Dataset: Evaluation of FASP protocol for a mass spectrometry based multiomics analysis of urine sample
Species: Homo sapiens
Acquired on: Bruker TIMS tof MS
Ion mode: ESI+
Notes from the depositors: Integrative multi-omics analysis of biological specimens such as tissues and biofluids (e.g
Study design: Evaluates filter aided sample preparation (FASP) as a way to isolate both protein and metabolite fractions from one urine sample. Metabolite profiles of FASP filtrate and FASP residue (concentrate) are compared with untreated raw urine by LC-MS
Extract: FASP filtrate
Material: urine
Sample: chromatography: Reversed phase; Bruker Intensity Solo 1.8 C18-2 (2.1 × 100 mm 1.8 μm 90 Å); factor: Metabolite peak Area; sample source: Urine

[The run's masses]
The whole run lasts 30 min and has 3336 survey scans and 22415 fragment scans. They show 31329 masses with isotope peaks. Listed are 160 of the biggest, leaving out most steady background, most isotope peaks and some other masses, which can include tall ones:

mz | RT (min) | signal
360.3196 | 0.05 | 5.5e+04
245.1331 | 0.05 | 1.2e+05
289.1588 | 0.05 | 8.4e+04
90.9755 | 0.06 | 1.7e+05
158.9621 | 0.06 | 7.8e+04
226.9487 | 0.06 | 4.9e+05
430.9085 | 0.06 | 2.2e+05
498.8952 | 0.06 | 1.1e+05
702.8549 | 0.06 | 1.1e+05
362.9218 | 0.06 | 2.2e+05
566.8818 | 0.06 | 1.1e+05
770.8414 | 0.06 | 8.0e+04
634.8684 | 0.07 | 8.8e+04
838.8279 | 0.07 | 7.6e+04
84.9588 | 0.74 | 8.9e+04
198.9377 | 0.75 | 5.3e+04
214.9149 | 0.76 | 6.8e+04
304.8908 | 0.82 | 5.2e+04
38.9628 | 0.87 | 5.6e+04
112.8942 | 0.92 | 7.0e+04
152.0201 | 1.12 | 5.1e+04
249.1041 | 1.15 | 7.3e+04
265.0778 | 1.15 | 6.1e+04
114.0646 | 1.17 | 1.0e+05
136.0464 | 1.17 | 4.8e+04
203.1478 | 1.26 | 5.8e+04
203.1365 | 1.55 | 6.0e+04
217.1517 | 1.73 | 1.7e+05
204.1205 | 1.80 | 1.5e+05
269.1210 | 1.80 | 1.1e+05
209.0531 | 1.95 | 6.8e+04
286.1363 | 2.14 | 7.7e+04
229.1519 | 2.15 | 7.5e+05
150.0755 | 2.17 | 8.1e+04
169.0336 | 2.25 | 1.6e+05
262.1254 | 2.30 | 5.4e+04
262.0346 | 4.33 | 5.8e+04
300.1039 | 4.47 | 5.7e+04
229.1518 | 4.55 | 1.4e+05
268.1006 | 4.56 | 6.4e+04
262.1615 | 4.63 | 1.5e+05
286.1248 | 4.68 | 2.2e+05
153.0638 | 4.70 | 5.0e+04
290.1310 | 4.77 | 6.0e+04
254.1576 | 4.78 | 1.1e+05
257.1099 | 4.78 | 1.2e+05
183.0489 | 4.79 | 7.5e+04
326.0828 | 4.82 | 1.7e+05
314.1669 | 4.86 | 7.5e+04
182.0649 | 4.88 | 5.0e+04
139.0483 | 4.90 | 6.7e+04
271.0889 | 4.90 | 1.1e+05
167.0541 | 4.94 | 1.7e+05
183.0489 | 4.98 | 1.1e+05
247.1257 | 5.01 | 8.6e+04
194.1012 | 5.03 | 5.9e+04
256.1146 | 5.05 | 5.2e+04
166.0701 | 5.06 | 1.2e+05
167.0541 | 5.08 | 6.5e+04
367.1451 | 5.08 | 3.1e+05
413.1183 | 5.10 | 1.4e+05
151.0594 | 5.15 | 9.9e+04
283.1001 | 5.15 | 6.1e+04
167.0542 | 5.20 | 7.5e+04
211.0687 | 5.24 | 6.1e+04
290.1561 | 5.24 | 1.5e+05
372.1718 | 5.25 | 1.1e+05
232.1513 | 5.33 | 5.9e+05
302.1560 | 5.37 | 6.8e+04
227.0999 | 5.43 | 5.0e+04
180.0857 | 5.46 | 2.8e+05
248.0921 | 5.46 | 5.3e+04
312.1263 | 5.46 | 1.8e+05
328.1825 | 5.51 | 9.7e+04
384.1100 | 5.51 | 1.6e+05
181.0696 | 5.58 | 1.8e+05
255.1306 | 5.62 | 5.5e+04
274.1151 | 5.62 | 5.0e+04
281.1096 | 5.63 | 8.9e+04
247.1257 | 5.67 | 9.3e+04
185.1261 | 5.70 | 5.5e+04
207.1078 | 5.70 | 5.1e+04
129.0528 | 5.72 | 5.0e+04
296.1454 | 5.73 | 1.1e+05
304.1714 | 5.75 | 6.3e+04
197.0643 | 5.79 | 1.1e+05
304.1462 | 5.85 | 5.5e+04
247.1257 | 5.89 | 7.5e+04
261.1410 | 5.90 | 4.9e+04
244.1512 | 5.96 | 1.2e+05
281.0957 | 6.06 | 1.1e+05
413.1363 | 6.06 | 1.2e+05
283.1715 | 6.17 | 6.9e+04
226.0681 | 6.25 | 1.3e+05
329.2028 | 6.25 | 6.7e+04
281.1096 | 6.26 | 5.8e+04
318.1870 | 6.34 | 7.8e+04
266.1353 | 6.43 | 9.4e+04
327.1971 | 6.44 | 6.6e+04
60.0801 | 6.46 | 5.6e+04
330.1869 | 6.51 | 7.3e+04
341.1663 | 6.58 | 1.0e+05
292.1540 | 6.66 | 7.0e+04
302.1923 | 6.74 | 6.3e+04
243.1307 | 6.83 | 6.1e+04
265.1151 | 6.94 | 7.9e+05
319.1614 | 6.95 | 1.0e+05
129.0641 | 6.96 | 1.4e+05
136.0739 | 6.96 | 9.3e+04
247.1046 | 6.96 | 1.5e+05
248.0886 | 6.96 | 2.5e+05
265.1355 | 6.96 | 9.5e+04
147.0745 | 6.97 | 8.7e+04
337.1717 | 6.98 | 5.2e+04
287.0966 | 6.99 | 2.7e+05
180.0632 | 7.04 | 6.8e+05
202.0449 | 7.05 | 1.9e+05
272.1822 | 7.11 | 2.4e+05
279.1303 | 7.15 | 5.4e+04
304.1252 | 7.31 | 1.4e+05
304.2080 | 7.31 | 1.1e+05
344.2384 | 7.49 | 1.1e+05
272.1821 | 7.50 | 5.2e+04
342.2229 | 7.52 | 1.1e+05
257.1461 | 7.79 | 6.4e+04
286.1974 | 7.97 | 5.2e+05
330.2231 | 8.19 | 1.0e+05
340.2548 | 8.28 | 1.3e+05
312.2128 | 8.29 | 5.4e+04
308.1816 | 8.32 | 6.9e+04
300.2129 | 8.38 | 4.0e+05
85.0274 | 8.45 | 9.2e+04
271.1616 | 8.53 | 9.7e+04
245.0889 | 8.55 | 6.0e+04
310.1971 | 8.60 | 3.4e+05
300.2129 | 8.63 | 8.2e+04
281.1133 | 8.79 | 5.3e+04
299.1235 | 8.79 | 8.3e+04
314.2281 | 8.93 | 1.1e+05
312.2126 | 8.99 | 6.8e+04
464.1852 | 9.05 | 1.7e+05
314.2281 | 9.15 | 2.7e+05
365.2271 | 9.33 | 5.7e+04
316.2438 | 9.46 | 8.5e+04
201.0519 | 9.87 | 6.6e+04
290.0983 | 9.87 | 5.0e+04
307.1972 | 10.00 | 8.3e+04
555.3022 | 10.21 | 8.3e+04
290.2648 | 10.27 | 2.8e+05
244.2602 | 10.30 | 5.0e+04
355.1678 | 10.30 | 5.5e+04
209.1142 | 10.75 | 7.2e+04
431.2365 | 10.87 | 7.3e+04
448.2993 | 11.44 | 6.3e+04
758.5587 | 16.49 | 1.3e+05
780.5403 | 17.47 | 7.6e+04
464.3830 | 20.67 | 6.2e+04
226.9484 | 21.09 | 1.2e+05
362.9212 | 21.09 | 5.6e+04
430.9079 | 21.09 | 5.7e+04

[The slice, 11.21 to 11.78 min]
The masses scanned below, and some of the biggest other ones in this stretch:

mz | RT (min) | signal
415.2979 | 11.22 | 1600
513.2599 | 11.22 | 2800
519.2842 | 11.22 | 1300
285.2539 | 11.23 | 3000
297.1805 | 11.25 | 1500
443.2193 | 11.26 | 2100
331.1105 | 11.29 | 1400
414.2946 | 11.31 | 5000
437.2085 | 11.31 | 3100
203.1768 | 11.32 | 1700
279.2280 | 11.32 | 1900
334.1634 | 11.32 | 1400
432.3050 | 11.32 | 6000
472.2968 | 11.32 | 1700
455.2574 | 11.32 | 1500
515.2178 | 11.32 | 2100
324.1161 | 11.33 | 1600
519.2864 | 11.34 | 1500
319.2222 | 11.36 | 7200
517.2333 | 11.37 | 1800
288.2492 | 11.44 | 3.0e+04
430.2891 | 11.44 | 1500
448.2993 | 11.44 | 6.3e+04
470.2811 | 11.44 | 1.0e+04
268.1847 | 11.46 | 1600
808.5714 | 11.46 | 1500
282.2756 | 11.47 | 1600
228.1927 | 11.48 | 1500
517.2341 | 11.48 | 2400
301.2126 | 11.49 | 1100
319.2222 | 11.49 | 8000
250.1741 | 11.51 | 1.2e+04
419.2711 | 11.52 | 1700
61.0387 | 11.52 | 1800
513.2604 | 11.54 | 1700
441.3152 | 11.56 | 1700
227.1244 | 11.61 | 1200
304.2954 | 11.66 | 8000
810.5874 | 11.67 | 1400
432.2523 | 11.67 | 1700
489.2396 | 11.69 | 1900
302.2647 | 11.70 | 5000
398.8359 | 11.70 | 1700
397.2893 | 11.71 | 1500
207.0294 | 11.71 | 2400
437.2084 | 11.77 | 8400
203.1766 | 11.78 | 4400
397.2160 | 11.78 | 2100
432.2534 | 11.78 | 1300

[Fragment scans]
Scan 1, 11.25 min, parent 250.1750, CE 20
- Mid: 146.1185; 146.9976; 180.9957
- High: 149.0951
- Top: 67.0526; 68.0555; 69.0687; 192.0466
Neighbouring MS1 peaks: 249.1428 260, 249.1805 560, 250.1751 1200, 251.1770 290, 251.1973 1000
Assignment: Ion formula probably C13H25NNaO2+. This ion alone may not settle the call.

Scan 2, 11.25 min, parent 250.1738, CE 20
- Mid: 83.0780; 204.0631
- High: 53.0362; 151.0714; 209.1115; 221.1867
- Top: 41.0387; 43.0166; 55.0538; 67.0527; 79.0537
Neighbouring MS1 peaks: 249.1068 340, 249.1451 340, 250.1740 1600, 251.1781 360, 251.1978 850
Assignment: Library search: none. Tentative formulas, best first: C10H24N3O4+, score 0.12. Small ions: 55.0538 C4H7+, 43.0166 C2H3O+, 41.0387 C3H5+.

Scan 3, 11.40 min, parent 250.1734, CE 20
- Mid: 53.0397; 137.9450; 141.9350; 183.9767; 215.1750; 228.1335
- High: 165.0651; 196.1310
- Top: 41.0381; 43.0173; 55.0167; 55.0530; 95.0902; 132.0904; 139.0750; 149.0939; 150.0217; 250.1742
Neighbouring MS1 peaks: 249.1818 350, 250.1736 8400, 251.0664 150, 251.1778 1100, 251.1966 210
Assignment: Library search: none. No formula scored well. Small ions: 55.0530 C4H7+, 43.0173 C2H3O+, 41.0381 C3H5+.

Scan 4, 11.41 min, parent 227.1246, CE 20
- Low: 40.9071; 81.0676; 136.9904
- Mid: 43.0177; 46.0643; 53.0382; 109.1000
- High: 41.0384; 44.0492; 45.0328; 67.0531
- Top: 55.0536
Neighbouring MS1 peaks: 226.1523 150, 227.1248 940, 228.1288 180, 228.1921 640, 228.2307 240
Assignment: Ion formula probably C12H19O4+.

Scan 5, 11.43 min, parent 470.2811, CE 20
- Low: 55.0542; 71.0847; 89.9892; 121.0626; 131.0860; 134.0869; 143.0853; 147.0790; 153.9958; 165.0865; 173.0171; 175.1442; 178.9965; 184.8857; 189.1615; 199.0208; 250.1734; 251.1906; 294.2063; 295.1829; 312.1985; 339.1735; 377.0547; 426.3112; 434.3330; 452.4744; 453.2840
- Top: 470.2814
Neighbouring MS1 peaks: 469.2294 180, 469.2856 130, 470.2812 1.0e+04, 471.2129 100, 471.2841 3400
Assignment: C26H41NNaO5+; most likely C26H41NO5 as [M+Na]+. No structure assigned. Class: Steroids and steroid derivatives. This ion alone may not settle the call.

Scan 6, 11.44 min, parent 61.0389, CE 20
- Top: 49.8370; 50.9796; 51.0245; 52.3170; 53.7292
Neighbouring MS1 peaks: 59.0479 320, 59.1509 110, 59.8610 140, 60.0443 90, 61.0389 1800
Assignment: Ion formula probably CH5N2O+. A better scan would help confirm this. Some main peaks are unassigned, so the spectrum may be mixed.

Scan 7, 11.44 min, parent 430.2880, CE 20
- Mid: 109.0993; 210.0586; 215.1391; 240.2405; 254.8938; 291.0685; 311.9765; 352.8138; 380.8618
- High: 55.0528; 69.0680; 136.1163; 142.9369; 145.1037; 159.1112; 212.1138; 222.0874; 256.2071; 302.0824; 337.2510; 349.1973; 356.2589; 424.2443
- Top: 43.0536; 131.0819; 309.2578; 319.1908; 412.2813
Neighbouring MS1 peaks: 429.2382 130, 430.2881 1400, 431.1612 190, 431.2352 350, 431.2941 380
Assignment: Ion formula probably C26H40NO4+. A better scan would help confirm this.

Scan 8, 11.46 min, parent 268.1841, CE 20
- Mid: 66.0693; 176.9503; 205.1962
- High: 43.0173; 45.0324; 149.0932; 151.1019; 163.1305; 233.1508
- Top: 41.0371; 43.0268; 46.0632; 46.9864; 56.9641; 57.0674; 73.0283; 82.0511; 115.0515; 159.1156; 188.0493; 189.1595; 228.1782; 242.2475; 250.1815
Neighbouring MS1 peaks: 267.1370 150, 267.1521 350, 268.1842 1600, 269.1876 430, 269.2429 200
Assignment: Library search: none. No formula scored well. Small ions: 163.1305 C8H19O3+, 46.0632 C2H8N+, 45.0324 C2H5O+, 43.0173 C2H3O+, 41.0371 C3H5+.

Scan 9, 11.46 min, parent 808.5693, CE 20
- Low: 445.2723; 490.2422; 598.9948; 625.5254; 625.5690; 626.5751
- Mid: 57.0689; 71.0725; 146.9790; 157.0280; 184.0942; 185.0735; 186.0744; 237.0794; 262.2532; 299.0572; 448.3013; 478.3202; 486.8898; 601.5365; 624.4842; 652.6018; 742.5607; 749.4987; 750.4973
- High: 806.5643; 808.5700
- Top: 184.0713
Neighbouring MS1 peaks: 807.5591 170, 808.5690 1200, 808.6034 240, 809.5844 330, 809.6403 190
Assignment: Ion formula probably C42H83NO11P+. The spectrum may be mixed.
Candidates for C42H82NO11P [M+H]+, with the chance of each:
  CCCCCCCCCCCCCCCC(=O)OCC(COP(=O)([O-])OCC[N+](C)(C)C)OC(=O)CCCCCCCC1OOC(CCCCCCCC)O1 0.42
  not listed 0.58

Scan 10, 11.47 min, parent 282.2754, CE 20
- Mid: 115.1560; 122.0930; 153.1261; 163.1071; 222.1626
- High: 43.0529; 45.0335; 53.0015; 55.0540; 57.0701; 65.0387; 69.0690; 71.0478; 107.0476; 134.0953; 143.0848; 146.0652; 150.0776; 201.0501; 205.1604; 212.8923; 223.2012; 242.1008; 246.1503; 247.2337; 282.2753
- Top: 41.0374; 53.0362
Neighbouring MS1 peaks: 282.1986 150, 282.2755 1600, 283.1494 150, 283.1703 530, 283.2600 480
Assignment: Ion formula probably C18H36NO+. A better scan would help confirm this.

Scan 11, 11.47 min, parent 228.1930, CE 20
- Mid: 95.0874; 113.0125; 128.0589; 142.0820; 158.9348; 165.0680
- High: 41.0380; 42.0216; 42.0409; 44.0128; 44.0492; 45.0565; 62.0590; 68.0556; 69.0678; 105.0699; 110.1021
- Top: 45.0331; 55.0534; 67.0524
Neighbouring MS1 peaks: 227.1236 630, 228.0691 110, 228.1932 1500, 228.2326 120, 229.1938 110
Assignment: The ion is C13H26NO2+. A better scan would help confirm this.

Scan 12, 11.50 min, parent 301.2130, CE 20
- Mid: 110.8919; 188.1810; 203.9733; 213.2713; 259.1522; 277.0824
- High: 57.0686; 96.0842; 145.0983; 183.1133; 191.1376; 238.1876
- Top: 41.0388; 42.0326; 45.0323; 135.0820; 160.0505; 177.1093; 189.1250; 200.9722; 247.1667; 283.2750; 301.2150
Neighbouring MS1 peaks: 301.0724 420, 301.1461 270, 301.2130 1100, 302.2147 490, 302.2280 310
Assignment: Ion formula probably C20H29O2+. A better scan would help confirm this. Some main peaks are unassigned, so the spectrum may be mixed. The spectrum may be mixed.

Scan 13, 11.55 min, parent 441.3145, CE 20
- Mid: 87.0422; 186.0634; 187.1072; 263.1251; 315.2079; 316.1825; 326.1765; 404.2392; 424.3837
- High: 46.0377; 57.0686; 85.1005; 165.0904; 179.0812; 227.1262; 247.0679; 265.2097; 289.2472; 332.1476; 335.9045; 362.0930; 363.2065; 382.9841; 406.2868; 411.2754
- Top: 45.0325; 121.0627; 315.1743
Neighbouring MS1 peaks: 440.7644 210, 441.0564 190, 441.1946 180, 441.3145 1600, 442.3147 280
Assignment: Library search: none. No formula scored well. Small ions: 87.0422 C4H7O2+, 85.1005 C6H13+, 57.0686 C4H9+, 45.0325 C2H5O+.

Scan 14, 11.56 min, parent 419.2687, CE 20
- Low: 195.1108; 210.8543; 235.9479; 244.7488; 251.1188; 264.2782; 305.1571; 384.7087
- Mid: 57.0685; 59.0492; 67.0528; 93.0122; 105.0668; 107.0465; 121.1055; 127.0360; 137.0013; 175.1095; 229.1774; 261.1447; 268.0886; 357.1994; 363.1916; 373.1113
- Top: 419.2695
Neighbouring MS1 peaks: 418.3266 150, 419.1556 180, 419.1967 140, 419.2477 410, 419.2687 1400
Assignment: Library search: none. No formula scored well. Small ions: 59.0492 C3H7O+, 57.0685 C4H9+.

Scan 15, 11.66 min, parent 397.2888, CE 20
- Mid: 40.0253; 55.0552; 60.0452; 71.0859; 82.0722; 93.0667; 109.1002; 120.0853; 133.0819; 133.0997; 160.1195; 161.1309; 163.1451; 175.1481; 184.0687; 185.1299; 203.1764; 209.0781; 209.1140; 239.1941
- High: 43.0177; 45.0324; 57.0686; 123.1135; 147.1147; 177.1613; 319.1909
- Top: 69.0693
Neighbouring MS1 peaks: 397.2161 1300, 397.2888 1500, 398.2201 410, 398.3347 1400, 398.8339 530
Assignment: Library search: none. No formula scored well. Small ions: 69.0693 C5H9+, 57.0686 C4H9+, 55.0552 C4H7+, 45.0324 C2H5O+, 43.0177 C2H3O+. The spectrum may be mixed.

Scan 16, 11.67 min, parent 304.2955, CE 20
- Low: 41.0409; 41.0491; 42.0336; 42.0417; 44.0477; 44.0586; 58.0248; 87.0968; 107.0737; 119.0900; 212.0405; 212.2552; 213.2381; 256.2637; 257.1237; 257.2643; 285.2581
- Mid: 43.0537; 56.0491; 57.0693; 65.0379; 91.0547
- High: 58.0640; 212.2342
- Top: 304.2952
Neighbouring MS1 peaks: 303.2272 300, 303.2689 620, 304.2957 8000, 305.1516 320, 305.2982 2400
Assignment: Tentatively Benzododecinium, CCCCCCCCCCCC[N+](C)(C)Cc1ccccc1 or a related isomer (C21H38N, [M]+). Class: Benzene and substituted derivatives.

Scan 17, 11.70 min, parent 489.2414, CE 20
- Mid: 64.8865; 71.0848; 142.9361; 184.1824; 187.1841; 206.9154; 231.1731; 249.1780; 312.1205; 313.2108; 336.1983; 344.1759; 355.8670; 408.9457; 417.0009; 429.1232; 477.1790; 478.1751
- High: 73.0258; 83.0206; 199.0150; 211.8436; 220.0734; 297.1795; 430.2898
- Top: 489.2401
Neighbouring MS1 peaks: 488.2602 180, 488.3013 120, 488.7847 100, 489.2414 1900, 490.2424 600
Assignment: Ion formula probably C25H38NaO8+. A better scan would help confirm this.

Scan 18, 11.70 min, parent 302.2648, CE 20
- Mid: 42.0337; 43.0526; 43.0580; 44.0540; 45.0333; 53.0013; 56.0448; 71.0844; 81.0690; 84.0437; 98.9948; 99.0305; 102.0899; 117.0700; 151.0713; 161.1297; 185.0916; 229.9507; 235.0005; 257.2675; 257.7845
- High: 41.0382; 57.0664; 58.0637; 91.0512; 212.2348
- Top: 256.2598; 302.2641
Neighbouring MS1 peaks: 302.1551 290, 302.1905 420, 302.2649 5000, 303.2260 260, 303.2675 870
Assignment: C17H36NO3+; most likely C17H35NO3 as [M+H]+. No structure assigned. A better scan would help confirm this.

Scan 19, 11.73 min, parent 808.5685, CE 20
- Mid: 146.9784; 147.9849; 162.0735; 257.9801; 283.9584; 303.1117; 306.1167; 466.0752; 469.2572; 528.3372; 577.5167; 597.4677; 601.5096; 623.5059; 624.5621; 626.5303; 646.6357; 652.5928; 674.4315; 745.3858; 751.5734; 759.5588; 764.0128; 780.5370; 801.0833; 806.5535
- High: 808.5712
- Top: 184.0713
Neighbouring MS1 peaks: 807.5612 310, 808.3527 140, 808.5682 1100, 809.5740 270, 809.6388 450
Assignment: The ion is C44H84NNaO8P+. Class: Glycerophospholipids. This ion alone may not settle the call.

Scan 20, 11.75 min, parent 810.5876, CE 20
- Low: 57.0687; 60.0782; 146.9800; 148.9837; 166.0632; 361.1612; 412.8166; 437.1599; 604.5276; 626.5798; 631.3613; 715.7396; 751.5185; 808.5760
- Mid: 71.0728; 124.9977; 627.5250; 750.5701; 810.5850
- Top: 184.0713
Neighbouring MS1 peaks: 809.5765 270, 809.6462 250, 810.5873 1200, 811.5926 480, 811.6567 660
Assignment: Lipid PC 38:4 (C46H84NO8P, [M+H]+); chains and positions are not fixed.

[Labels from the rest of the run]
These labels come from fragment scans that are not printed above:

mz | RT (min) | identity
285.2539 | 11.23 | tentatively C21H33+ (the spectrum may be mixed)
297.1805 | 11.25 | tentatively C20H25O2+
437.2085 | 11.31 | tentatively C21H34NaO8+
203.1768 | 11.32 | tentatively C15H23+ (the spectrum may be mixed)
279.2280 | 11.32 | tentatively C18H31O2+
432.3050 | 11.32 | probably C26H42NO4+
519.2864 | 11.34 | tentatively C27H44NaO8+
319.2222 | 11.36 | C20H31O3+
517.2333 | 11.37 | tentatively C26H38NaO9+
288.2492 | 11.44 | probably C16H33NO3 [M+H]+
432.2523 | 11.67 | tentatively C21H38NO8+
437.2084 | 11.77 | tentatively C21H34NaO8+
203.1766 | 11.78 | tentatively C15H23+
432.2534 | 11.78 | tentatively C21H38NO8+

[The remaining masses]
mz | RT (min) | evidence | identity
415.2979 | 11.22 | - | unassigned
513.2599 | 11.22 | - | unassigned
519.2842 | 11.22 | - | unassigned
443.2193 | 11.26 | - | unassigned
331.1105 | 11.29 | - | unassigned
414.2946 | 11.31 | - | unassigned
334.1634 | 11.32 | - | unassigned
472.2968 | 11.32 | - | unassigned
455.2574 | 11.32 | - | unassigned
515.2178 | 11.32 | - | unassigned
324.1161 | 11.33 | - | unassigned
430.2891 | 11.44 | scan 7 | tentatively C26H40NO4+
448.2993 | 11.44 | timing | probably [M+H]+ of the molecule that gives 470.2811 (C26H41NO5)
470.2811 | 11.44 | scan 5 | probably C26H41NO5 [M+Na]+
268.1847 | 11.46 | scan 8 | unassigned
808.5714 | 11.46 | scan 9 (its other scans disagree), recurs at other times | tentatively C42H83NO11P+ (the spectrum may be mixed) (perhaps background, or a peak's tail)
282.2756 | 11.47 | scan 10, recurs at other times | tentatively C18H36NO+ (perhaps background, or a peak's tail)
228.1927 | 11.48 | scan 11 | probably C13H26NO2+
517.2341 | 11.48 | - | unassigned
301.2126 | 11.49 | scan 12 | tentatively C20H29O2+ (the spectrum may be mixed)
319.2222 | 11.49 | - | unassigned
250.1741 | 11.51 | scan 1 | tentatively C13H25NNaO2+
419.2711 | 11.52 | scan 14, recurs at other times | unassigned (perhaps background, or a peak's tail)
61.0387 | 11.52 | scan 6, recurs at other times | tentatively CH5N2O+ (the spectrum may be mixed) (perhaps background, or a peak's tail)
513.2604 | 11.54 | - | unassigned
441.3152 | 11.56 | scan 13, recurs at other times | unassigned (perhaps background, or a peak's tail)
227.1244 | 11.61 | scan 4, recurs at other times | tentatively C12H19O4+ (perhaps background, or a peak's tail)
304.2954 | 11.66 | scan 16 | tentatively Benzododecinium or an isomer, C21H38N [M]+, usually a lab contaminant
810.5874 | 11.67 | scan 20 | PC 38:4, C46H84NO8P [M+H]+
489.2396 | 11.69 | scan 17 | tentatively C25H38NaO8+
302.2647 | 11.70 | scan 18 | probably C17H35NO3 [M+H]+
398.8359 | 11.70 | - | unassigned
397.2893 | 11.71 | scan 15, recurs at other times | unassigned (perhaps background, or a peak's tail)
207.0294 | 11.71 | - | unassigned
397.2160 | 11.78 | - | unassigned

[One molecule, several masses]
- At 11.44 min, 2 masses probably come from one molecule, C26H41NO5: 470.2811 [M+Na]+ and 448.2993 [M+H]+.